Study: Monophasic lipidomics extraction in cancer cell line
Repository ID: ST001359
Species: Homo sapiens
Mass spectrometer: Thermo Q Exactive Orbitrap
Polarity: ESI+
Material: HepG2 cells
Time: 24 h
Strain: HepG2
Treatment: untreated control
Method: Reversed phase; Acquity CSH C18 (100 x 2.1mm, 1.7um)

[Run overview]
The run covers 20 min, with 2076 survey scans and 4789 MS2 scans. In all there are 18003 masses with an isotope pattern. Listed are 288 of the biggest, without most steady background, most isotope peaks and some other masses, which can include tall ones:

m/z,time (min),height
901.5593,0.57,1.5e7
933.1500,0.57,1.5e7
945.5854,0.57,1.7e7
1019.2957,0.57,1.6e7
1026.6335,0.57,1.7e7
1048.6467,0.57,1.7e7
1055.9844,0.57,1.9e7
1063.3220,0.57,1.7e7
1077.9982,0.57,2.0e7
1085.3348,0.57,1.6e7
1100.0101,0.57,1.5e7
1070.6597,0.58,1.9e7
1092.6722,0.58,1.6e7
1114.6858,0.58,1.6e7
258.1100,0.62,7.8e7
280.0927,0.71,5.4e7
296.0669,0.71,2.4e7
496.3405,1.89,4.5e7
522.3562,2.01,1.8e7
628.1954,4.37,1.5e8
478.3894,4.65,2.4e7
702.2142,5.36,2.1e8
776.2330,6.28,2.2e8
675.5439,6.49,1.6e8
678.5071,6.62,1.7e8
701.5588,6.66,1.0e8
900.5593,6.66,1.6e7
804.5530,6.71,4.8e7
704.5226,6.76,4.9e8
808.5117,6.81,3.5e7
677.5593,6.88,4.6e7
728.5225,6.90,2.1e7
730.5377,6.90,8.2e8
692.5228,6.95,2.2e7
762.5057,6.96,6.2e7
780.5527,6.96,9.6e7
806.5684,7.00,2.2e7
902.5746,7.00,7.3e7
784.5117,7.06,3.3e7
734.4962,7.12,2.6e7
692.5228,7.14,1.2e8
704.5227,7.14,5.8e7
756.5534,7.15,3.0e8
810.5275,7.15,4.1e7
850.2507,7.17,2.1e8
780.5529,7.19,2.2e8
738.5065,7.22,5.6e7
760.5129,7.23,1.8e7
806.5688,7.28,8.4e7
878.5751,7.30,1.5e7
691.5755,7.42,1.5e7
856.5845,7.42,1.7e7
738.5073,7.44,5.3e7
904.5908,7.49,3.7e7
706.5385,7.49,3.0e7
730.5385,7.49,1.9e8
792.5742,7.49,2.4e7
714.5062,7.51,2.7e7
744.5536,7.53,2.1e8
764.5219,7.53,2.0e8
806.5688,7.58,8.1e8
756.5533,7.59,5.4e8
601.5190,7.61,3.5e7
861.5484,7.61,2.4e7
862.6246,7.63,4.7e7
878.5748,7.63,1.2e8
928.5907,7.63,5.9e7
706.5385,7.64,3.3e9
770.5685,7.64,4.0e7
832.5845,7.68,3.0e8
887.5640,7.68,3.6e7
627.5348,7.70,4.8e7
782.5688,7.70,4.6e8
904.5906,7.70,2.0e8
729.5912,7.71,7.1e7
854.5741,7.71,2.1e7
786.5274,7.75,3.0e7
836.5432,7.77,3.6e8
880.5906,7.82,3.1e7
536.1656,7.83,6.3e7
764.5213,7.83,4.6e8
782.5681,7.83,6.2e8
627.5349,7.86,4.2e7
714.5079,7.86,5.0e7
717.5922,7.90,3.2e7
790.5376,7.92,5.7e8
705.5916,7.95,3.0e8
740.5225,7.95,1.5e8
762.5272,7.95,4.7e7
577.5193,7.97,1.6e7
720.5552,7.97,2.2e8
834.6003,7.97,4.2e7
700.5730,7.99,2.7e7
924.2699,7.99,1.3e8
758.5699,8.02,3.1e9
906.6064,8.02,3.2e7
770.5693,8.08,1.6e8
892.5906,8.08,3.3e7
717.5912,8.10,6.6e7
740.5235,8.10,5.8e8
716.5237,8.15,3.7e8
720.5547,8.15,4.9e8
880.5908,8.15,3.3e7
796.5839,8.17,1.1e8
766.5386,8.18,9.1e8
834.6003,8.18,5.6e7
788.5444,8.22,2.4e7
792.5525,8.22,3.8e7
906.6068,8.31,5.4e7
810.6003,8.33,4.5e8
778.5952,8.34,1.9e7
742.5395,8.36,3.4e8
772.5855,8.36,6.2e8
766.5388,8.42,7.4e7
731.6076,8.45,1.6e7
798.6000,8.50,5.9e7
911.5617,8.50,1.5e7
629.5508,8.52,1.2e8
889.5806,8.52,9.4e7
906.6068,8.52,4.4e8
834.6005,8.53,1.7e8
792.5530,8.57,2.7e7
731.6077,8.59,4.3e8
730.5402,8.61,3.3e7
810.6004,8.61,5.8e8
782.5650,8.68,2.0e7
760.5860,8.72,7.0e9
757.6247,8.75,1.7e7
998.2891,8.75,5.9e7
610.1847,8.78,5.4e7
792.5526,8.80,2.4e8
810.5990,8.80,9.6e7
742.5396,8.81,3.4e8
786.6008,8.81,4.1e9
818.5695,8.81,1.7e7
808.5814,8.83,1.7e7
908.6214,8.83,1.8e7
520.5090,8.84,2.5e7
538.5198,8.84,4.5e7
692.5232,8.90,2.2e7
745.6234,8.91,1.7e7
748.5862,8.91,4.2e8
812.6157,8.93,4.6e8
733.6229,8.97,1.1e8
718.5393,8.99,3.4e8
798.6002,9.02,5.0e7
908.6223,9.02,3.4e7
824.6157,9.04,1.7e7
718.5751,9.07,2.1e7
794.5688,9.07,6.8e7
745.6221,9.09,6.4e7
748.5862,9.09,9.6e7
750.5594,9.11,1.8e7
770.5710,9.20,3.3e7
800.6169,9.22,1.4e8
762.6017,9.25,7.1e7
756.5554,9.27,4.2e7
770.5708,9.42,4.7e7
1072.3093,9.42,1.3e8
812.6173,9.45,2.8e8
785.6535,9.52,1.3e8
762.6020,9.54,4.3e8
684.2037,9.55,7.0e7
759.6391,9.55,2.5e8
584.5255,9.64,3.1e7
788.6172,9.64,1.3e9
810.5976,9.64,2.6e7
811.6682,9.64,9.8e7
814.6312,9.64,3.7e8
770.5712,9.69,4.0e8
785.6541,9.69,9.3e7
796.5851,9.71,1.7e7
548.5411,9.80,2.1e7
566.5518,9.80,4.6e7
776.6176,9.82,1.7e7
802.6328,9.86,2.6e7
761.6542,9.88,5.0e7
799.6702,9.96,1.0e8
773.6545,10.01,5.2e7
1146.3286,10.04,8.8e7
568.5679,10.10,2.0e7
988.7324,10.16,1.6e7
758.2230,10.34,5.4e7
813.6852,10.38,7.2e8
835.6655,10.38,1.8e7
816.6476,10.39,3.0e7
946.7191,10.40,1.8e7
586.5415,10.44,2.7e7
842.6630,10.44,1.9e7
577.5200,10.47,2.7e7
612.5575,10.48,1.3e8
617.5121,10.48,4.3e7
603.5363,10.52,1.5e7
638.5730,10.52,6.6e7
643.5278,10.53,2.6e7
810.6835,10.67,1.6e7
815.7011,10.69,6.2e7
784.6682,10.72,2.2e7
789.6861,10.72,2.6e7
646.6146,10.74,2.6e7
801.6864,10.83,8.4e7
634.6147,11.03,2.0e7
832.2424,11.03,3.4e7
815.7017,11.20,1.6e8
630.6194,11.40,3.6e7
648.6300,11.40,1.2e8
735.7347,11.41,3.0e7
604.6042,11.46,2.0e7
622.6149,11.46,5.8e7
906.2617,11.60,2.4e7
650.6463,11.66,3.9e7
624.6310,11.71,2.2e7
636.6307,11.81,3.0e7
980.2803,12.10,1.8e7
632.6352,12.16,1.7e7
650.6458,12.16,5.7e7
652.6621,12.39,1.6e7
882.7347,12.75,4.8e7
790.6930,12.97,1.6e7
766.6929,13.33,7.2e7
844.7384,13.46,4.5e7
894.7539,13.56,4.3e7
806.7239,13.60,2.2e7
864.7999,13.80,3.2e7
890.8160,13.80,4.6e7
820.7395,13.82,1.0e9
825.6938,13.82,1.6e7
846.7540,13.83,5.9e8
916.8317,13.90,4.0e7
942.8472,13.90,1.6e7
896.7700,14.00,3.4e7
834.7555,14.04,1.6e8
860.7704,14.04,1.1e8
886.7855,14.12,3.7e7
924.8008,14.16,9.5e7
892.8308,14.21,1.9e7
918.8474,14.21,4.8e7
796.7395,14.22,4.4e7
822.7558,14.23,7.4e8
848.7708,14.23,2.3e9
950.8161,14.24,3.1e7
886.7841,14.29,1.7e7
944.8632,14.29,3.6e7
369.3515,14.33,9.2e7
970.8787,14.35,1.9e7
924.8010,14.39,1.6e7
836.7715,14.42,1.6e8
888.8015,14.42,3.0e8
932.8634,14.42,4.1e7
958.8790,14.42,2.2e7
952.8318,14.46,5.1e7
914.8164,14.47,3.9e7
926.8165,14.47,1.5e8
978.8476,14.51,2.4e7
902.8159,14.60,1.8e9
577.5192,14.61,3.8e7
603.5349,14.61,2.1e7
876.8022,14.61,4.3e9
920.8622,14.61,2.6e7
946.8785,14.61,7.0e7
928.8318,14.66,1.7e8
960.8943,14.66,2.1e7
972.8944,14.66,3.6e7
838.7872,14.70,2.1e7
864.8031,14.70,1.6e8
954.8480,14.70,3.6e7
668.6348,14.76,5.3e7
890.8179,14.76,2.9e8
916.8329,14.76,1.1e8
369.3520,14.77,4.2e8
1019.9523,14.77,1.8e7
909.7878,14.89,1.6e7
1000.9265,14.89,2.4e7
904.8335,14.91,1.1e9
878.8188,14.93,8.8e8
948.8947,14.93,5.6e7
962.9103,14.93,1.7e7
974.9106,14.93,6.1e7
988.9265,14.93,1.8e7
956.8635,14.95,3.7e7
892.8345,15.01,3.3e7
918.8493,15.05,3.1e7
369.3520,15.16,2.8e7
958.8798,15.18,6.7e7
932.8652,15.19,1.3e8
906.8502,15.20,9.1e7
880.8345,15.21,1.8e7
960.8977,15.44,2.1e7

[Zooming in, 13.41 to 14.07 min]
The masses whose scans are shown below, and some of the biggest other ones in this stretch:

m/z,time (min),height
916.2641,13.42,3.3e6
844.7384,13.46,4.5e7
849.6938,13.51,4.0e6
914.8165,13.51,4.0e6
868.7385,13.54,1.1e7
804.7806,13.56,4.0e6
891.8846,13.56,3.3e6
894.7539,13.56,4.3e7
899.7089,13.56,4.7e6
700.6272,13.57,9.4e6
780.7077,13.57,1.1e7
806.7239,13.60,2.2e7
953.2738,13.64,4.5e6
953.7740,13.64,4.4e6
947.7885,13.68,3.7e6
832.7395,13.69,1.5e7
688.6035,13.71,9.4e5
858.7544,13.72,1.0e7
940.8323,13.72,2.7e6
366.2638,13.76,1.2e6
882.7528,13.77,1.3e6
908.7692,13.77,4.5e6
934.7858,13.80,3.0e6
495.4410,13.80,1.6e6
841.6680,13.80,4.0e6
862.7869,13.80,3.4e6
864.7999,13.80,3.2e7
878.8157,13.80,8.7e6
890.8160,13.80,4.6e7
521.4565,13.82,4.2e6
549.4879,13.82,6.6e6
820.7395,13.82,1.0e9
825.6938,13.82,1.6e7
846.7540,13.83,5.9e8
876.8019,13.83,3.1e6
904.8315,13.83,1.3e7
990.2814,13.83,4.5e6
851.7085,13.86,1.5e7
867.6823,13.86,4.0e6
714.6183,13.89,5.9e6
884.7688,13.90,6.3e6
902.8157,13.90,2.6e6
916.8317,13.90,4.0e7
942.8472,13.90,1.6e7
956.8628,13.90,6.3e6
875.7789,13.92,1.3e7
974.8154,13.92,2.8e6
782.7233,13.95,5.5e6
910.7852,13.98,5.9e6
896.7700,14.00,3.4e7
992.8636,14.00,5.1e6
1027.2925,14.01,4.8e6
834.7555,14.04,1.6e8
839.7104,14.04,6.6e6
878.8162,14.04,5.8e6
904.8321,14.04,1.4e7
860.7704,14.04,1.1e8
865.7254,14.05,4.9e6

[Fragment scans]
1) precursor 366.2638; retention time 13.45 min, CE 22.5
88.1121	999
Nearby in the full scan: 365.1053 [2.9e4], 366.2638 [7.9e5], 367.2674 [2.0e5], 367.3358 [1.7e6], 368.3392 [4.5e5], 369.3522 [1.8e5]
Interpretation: Best ion formula, uncertain: C21H36NO4+.
Fragment ions:
  88.1121 = C5H14N+

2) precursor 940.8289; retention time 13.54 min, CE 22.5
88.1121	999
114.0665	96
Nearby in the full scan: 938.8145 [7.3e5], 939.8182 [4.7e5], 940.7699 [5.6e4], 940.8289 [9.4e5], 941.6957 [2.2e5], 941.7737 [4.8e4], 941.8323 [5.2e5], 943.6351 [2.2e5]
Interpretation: Best ion formula, uncertain: C60H110NO6+.

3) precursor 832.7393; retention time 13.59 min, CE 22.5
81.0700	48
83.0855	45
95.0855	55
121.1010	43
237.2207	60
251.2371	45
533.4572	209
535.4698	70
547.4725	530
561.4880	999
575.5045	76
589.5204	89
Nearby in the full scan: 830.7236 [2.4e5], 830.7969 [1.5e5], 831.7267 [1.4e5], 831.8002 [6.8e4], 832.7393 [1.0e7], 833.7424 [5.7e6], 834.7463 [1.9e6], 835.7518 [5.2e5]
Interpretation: triacylglycerol; TG 49:3; C52H94O6; [M+NH4]+.
Fragment ions:
  81.0700 = C6H9+
  83.0855 = C6H11+
  95.0855 = C7H11+
  121.1010 = C9H13+
  237.2207 = C16H29O+
  251.2371 = C17H31O+
  533.4572 = C34H61O4+
  535.4698 = C34H63O4+
  547.4725 = C35H63O4+
  561.4880 = C36H65O4+
  575.5045 = C37H67O4+
  589.5204 = C38H69O4+

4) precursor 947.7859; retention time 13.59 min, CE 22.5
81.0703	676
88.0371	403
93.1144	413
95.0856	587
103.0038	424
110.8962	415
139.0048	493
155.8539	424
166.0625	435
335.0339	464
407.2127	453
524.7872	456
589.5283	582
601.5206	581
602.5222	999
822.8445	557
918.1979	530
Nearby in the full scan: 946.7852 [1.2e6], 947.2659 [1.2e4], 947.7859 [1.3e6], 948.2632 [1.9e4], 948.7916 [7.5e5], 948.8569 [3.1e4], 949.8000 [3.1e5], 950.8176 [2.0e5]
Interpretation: Best ion formula, uncertain: C61H104NO6+. The selected precursor is its M+1 isotope peak.

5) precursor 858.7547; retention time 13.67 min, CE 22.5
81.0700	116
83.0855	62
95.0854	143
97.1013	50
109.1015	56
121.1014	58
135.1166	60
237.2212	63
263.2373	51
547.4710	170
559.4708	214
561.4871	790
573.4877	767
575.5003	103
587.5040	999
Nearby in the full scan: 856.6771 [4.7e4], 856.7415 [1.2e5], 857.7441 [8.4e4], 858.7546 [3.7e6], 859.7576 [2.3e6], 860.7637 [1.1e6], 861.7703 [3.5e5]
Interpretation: Level 3: TG 51:4 | C54H96O6 | [M+NH4]+.
Fragment ions:
  81.0700 = C6H9+
  83.0855 = C6H11+
  95.0854 = C7H11+
  97.1013 = C7H13+
  109.1015 = C8H13+
  121.1014 = C9H13+
  135.1166 = C10H15+
  237.2212 = C16H29O+
  263.2373 = C18H31O+
  547.4710 = C35H63O4+
  559.4708 = C36H63O4+
  561.4871 = C36H65O4+
  573.4877 = C37H65O4+
  575.5003 = C37H67O4+
  587.5040 = C38H67O4+

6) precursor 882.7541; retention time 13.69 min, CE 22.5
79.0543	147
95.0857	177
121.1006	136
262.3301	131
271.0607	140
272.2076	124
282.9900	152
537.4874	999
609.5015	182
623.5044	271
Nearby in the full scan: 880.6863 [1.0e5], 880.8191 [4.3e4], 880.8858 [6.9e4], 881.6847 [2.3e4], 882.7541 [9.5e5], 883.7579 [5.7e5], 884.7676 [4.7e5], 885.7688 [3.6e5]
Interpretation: Likely formula C56H96O6 ([M+NH4]+, ion C56H100NO6+).
Fragment ions:
  79.0543 = C6H7+
  95.0857 = C7H11+
  121.1006 = C9H13+
  271.0607 = C15H11O5+
  537.4874 = C34H65O4+
  623.5044 = C41H67O4+

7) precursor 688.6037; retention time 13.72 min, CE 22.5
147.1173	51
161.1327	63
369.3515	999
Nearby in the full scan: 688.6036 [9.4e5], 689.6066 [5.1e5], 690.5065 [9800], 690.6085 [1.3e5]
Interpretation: cholesteryl ester; CE 20:5; C47H74O2; [M+NH4]+.
Fragment ions:
  147.1173 = C11H15+
  161.1327 = C12H17+
  369.3515 = C27H45+

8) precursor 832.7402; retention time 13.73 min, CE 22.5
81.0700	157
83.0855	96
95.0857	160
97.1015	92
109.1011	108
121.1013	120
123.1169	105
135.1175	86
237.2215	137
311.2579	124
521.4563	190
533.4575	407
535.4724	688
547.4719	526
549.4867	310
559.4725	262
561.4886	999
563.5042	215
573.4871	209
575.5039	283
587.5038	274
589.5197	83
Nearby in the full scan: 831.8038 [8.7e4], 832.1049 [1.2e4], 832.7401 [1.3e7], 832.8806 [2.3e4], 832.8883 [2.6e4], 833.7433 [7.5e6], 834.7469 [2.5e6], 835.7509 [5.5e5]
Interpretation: Level 3: TG 49:3 | C52H94O6 | [M+NH4]+.
Fragment ions:
  81.0700 = C6H9+
  83.0855 = C6H11+
  95.0857 = C7H11+
  97.1015 = C7H13+
  109.1011 = C8H13+
  121.1013 = C9H13+
  123.1169 = C9H15+
  135.1175 = C10H15+
  237.2215 = C16H29O+
  311.2579 = C19H35O3+
  521.4563 = C33H61O4+
  533.4575 = C34H61O4+
  535.4724 = C34H63O4+
  547.4719 = C35H63O4+
  549.4867 = C35H65O4+
  559.4725 = C36H63O4+
  561.4886 = C36H65O4+
  563.5042 = C36H67O4+
  573.4871 = C37H65O4+
  575.5039 = C37H67O4+
  587.5038 = C38H67O4+
  589.5197 = C38H69O4+

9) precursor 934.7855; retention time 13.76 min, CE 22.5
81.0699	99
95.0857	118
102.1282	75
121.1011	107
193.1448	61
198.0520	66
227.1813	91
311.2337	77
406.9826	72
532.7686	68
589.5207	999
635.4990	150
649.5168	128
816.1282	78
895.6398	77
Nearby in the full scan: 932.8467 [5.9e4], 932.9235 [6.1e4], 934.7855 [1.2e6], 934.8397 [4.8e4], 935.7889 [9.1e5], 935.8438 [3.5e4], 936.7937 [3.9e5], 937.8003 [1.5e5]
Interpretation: Lipid: TG 57:8 (C60H100O6, [M+NH4]+).
Fragment ions:
  81.0699 = C6H9+
  95.0857 = C7H11+
  102.1282 = C6H16N+
  121.1011 = C9H13+
  589.5207 = C38H69O4+
  649.5168 = C43H69O4+

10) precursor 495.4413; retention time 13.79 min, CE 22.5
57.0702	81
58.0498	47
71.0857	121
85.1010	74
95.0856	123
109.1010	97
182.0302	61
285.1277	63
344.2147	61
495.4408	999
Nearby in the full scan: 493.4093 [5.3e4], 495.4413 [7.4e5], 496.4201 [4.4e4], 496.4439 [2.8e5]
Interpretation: Ion formula C31H59O4+; adduct and structure open.
Fragment ions:
  57.0702 = C4H9+
  71.0857 = C5H11+
  85.1010 = C6H13+
  95.0856 = C7H11+
  109.1010 = C8H13+
  495.4408 = C31H59O4+ (precursor)

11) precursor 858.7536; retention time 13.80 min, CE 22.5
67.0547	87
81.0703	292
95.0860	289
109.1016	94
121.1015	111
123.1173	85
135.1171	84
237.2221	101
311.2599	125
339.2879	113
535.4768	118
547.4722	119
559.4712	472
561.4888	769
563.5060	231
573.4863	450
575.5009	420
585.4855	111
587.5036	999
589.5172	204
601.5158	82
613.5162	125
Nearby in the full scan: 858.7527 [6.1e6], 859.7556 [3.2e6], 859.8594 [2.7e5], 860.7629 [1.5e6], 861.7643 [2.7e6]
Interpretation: Level 3: TG 51:4 | C54H96O6 | [M+NH4]+.
Fragment ions:
  67.0547 = C5H7+
  81.0703 = C6H9+
  95.0860 = C7H11+
  109.1016 = C8H13+
  121.1015 = C9H13+
  123.1173 = C9H15+
  135.1171 = C10H15+
  237.2221 = C16H29O+
  311.2599 = C19H35O3+
  339.2879 = C21H39O3+
  547.4722 = C35H63O4+
  559.4712 = C36H63O4+
  561.4888 = C36H65O4+
  563.5060 = C36H67O4+
  573.4863 = C37H65O4+
  575.5009 = C37H67O4+
  585.4855 = C38H65O4+
  587.5036 = C38H67O4+
  589.5172 = C38H69O4+
  601.5158 = C39H69O4+
  613.5162 = C40H69O4+

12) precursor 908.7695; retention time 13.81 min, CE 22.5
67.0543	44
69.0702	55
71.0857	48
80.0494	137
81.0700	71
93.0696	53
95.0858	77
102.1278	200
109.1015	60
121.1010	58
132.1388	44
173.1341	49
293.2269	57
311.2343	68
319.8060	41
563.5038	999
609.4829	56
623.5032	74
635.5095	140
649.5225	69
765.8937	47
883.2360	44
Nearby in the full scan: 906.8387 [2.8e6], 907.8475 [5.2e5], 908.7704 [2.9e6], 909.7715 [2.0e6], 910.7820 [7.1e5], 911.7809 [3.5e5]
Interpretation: Ion formula C58H102NO6+; adduct and structure open. Likely class: Glycerolipids.
Fragment ions:
  67.0543 = C5H7+
  69.0702 = C5H9+
  71.0857 = C5H11+
  81.0700 = C6H9+
  93.0696 = C7H9+
  95.0858 = C7H11+
  109.1015 = C8H13+
  121.1010 = C9H13+
  293.2269 = C22H29+
  563.5038 = C36H67O4+
  623.5032 = C41H67O4+
  635.5095 = C38H69NO6+•
  649.5225 = C43H69O4+

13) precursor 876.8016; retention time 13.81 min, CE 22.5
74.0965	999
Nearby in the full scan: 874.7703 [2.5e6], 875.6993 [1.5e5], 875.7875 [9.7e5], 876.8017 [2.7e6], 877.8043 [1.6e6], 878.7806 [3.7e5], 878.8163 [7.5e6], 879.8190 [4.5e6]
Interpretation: Ion formula C55H106NO6+; adduct and structure open. Likely class: Glycerolipids.

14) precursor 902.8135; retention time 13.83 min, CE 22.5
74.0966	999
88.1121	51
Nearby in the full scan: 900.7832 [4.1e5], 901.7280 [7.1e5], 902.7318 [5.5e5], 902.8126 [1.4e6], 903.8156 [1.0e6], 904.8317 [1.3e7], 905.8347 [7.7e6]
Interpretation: Ion formula C57H108NO6+; adduct and structure open. Likely class: Glycerolipids.

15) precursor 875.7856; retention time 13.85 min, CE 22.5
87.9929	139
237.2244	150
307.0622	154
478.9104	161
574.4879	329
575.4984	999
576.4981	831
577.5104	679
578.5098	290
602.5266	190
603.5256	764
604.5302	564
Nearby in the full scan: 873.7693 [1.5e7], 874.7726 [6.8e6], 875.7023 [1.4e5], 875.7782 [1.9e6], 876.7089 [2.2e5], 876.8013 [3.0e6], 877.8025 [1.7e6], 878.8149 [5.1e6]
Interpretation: Ion formula C54H103N2O6+; adduct and structure open. This ion alone may not settle the call.
Fragment ions:
  575.4984 = C32H67N2O6+
  576.4981 = C36H66NO4+
  603.5256 = C38H69NO4+•
  604.5302 = C38H70NO4+

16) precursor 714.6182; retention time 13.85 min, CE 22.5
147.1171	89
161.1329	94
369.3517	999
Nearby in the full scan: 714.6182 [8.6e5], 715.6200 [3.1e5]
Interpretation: cholesteryl ester; CE 22:6; C49H76O2; [M+NH4]+.
Fragment ions:
  147.1171 = C11H15+
  161.1329 = C12H17+
  369.3517 = C27H45+

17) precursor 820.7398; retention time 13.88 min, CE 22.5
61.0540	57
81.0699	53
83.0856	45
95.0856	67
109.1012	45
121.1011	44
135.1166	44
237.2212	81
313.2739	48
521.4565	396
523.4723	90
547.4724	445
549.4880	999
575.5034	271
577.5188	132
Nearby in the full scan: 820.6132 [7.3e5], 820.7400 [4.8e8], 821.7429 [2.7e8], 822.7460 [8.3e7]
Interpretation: [M+NH4]+ of TG 48:2, C51H94O6 (rule-based lipid annotation).
Fragment ions:
  81.0699 = C6H9+
  83.0856 = C6H11+
  95.0856 = C7H11+
  109.1012 = C8H13+
  121.1011 = C9H13+
  135.1166 = C10H15+
  237.2212 = C16H29O+
  313.2739 = C19H37O3+
  521.4565 = C33H61O4+
  523.4723 = C33H63O4+
  547.4724 = C35H63O4+
  549.4880 = C35H65O4+
  575.5034 = C37H67O4+
  577.5188 = C37H69O4+

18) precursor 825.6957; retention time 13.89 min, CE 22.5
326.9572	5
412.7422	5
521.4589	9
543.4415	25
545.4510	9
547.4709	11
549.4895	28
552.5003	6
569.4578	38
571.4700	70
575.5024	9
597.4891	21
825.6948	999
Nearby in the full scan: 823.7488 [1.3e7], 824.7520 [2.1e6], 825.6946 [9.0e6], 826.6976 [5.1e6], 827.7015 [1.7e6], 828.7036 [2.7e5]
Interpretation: Appears at about the same time as scan 17, and the two masses fit one molecule, C51H94O6, as [M+NH4]+ there and [M+Na]+ here. That would make the ion C51H94NaO6+.
Fragment ions:
  521.4589 = C33H61O4+
  545.4510 = C33H62NaO4+
  549.4895 = C35H65O4+
  569.4578 = C35H62NaO4+
  597.4891 = C37H66NaO4+
  825.6948 = C51H94NaO6+ (precursor)

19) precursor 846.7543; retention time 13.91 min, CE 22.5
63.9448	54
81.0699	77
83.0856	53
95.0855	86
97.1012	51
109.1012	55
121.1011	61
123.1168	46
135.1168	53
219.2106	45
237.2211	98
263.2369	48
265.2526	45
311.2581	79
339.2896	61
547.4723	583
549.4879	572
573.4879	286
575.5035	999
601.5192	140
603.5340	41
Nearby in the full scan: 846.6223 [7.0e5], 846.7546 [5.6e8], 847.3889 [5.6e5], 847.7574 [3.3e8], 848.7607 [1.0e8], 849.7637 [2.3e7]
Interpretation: Lipid: TG 50:3 (C53H96O6, [M+NH4]+).
Fragment ions:
  81.0699 = C6H9+
  83.0856 = C6H11+
  95.0855 = C7H11+
  97.1012 = C7H13+
  109.1012 = C8H13+
  121.1011 = C9H13+
  123.1168 = C9H15+
  135.1168 = C10H15+
  219.2106 = C16H27+
  237.2211 = C16H29O+
  263.2369 = C18H31O+
  265.2526 = C18H33O+
  311.2581 = C19H35O3+
  339.2896 = C21H39O3+
  547.4723 = C35H63O4+
  549.4879 = C35H65O4+
  573.4879 = C37H65O4+
  575.5035 = C37H67O4+
  601.5192 = C39H69O4+
  603.5340 = C39H71O4+

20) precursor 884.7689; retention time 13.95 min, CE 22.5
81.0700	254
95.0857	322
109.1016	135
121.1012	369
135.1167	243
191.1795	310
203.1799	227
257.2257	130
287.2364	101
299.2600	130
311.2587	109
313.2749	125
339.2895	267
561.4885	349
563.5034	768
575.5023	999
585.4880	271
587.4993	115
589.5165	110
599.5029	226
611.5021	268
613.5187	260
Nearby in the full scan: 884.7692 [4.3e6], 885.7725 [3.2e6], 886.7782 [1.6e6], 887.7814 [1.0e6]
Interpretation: [M+NH4]+ of TG 53:5, C56H98O6 (rule-based lipid annotation).
Fragment ions:
  81.0700 = C6H9+
  95.0857 = C7H11+
  109.1016 = C8H13+
  121.1012 = C9H13+
  135.1167 = C10H15+
  191.1795 = C14H23+
  203.1799 = C15H23+
  257.2257 = C19H29+
  287.2364 = C20H31O+
  311.2587 = C19H35O3+
  313.2749 = C19H37O3+
  339.2895 = C21H39O3+
  561.4885 = C36H65O4+
  563.5034 = C36H67O4+
  575.5023 = C37H67O4+
  585.4880 = C38H65O4+
  589.5165 = C38H69O4+
  599.5029 = C39H67O4+
  611.5021 = C40H67O4+
  613.5187 = C40H69O4+

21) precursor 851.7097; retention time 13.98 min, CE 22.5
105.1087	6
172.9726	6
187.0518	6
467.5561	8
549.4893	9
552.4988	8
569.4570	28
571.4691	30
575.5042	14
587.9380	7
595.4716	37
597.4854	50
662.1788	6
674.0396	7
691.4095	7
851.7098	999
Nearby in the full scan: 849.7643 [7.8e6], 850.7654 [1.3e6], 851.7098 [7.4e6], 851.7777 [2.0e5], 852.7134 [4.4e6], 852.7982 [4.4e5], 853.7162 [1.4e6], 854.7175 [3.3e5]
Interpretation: Appears at about the same time as scan 19, and together they fit one molecule, C53H96O6, as [M+NH4]+ there and [M+Na]+ here. The ion is then C53H96NaO6+.
Fragment ions:
  549.4893 = C35H65O4+
  595.4716 = C37H64NaO4+
  851.7098 = C53H96NaO6+ (precursor)

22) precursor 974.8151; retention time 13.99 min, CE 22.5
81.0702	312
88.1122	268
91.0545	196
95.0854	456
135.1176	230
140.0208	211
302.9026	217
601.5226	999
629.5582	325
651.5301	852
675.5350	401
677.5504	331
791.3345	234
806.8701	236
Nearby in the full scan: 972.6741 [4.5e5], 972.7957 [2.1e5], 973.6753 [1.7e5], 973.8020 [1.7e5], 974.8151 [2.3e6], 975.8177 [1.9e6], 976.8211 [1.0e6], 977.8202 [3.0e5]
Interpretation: Ion formula C63H108NO6+; adduct and structure open. Likely class: Glycerolipids.
Fragment ions:
  81.0702 = C6H9+
  91.0545 = C7H7+
  95.0854 = C7H11+
  135.1176 = C10H15+
  675.5350 = C45H71O4+
  677.5504 = C45H73O4+

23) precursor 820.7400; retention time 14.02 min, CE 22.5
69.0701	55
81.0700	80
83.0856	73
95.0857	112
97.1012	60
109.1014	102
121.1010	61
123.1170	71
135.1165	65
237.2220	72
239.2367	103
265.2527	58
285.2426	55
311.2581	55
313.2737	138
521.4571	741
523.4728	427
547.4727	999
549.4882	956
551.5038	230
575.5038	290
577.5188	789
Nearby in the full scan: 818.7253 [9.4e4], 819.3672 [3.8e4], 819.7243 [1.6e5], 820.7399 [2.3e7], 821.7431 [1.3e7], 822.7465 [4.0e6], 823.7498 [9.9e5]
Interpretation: Level 3: TG 48:2 | C51H94O6 | [M+NH4]+.
Fragment ions:
  69.0701 = C5H9+
  81.0700 = C6H9+
  83.0856 = C6H11+
  95.0857 = C7H11+
  97.1012 = C7H13+
  109.1014 = C8H13+
  121.1010 = C9H13+
  123.1170 = C9H15+
  135.1165 = C10H15+
  237.2220 = C16H29O+
  239.2367 = C16H31O+
  265.2527 = C18H33O+
  285.2426 = C17H33O3+
  311.2581 = C19H35O3+
  313.2737 = C19H37O3+
  521.4571 = C33H61O4+
  523.4728 = C33H63O4+
  547.4727 = C35H63O4+
  549.4882 = C35H65O4+
  551.5038 = C35H67O4+
  575.5038 = C37H67O4+
  577.5188 = C37H69O4+

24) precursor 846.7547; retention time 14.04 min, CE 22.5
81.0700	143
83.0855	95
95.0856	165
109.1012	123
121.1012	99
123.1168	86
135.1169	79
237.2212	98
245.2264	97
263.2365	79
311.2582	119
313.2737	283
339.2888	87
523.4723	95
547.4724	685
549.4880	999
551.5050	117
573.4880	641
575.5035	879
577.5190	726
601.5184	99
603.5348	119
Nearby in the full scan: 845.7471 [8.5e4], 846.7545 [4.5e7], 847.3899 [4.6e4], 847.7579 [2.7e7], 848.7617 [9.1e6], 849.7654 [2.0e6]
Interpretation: [M+NH4]+ of TG 50:3, C53H96O6 (rule-based lipid annotation).
Fragment ions:
  81.0700 = C6H9+
  83.0855 = C6H11+
  95.0856 = C7H11+
  109.1012 = C8H13+
  121.1012 = C9H13+
  123.1168 = C9H15+
  135.1169 = C10H15+
  237.2212 = C16H29O+
  245.2264 = C18H29+
  263.2365 = C18H31O+
  311.2582 = C19H35O3+
  313.2737 = C19H37O3+
  339.2888 = C21H39O3+
  523.4723 = C33H63O4+
  547.4724 = C35H63O4+
  549.4880 = C35H65O4+
  551.5050 = C35H67O4+
  573.4880 = C37H65O4+
  575.5035 = C37H67O4+
  577.5190 = C37H69O4+
  601.5184 = C39H69O4+
  603.5348 = C39H71O4+

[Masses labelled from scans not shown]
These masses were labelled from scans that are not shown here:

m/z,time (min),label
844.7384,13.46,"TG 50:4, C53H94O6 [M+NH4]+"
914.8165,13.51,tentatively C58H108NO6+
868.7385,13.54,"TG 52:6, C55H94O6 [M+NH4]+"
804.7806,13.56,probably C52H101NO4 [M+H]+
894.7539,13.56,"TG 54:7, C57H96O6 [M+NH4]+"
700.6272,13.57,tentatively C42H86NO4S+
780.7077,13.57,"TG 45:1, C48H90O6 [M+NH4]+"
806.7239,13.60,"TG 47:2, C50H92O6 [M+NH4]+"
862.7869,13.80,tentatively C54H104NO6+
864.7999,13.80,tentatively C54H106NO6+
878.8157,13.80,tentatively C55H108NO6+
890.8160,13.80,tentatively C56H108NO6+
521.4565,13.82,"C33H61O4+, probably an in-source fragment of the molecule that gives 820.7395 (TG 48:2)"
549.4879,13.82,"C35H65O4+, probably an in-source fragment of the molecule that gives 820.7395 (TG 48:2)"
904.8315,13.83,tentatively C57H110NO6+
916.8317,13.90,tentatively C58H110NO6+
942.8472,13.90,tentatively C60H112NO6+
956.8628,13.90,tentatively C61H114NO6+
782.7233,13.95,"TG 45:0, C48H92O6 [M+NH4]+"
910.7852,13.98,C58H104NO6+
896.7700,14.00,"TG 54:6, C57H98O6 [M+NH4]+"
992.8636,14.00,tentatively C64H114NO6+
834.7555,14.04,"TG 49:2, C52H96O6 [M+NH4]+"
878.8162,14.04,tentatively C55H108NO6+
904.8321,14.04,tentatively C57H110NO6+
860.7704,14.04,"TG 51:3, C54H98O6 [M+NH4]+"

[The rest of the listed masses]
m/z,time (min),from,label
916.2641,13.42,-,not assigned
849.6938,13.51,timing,probably [M+Na]+ of the molecule that gives 844.7384 (TG 50:4)
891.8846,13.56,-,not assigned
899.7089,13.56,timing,probably [M+Na]+ of the molecule that gives 894.7539 (TG 54:7)
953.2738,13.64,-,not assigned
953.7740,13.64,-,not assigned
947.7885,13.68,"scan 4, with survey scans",probably an isotope peak of 946.7855
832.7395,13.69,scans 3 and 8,"TG 49:3, C52H94O6 [M+NH4]+"
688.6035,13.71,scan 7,"CE 20:5, C47H74O2 [M+NH4]+"
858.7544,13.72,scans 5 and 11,"TG 51:4, C54H96O6 [M+NH4]+"
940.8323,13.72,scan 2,tentatively C60H110NO6+
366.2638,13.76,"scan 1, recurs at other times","tentatively C21H36NO4+ (perhaps background, or a peak's tail)"
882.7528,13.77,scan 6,probably C56H96O6 [M+NH4]+
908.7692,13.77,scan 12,C58H102NO6+
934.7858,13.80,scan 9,"TG 57:8, C60H100O6 [M+NH4]+"
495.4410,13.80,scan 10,C31H59O4+
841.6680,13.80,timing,probably [M+K]+ of the molecule that gives 820.7395 (TG 48:2)
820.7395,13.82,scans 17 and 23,"TG 48:2, C51H94O6 [M+NH4]+"
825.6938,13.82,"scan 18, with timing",probably [M+Na]+ of the molecule that gives 820.7395 (TG 48:2)
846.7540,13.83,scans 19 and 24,"TG 50:3, C53H96O6 [M+NH4]+"
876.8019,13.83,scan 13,C55H106NO6+
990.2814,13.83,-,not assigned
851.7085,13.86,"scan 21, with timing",probably [M+Na]+ of the molecule that gives 846.7540 (TG 50:3)
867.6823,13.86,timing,probably [M+K]+ of the molecule that gives 846.7540 (TG 50:3)
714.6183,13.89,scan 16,"CE 22:6, C49H76O2 [M+NH4]+"
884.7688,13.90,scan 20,"TG 53:5, C56H98O6 [M+NH4]+"
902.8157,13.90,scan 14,C57H108NO6+
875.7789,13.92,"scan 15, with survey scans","probably an isotope peak of 872.7692, and not the ion that its scan alone suggests"
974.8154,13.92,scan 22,C63H108NO6+
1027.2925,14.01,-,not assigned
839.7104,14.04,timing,probably [M+Na]+ of the molecule that gives 834.7555 (TG 49:2)
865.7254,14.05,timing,probably [M+Na]+ of the molecule that gives 860.7704 (TG 51:3)

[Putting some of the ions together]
- At 13.46 min, 2 masses probably come from one molecule, TG 50:4 (C53H94O6): 844.7384 [M+NH4]+ and 849.6938 [M+Na]+.
- At 13.56 min, 2 masses probably come from one molecule, TG 54:7 (C57H96O6): 894.7539 [M+NH4]+ and 899.7089 [M+Na]+.
- At 13.82 min, 5 masses probably come from one molecule, TG 48:2 (C51H94O6): 820.7395 [M+NH4]+, 825.6938 [M+Na]+, 841.6680 [M+K]+, 521.4565 fragment and 549.4879 fragment.
- At 13.83 min, 3 masses probably come from one molecule, TG 50:3 (C53H96O6): 846.7540 [M+NH4]+, 851.7085 [M+Na]+ and 867.6823 [M+K]+.
- At 14.04 min, 2 masses probably come from one molecule, TG 49:2 (C52H96O6): 834.7555 [M+NH4]+ and 839.7104 [M+Na]+.
- At 14.04 min, 2 masses probably come from one molecule, TG 51:3 (C54H98O6): 860.7704 [M+NH4]+ and 865.7254 [M+Na]+.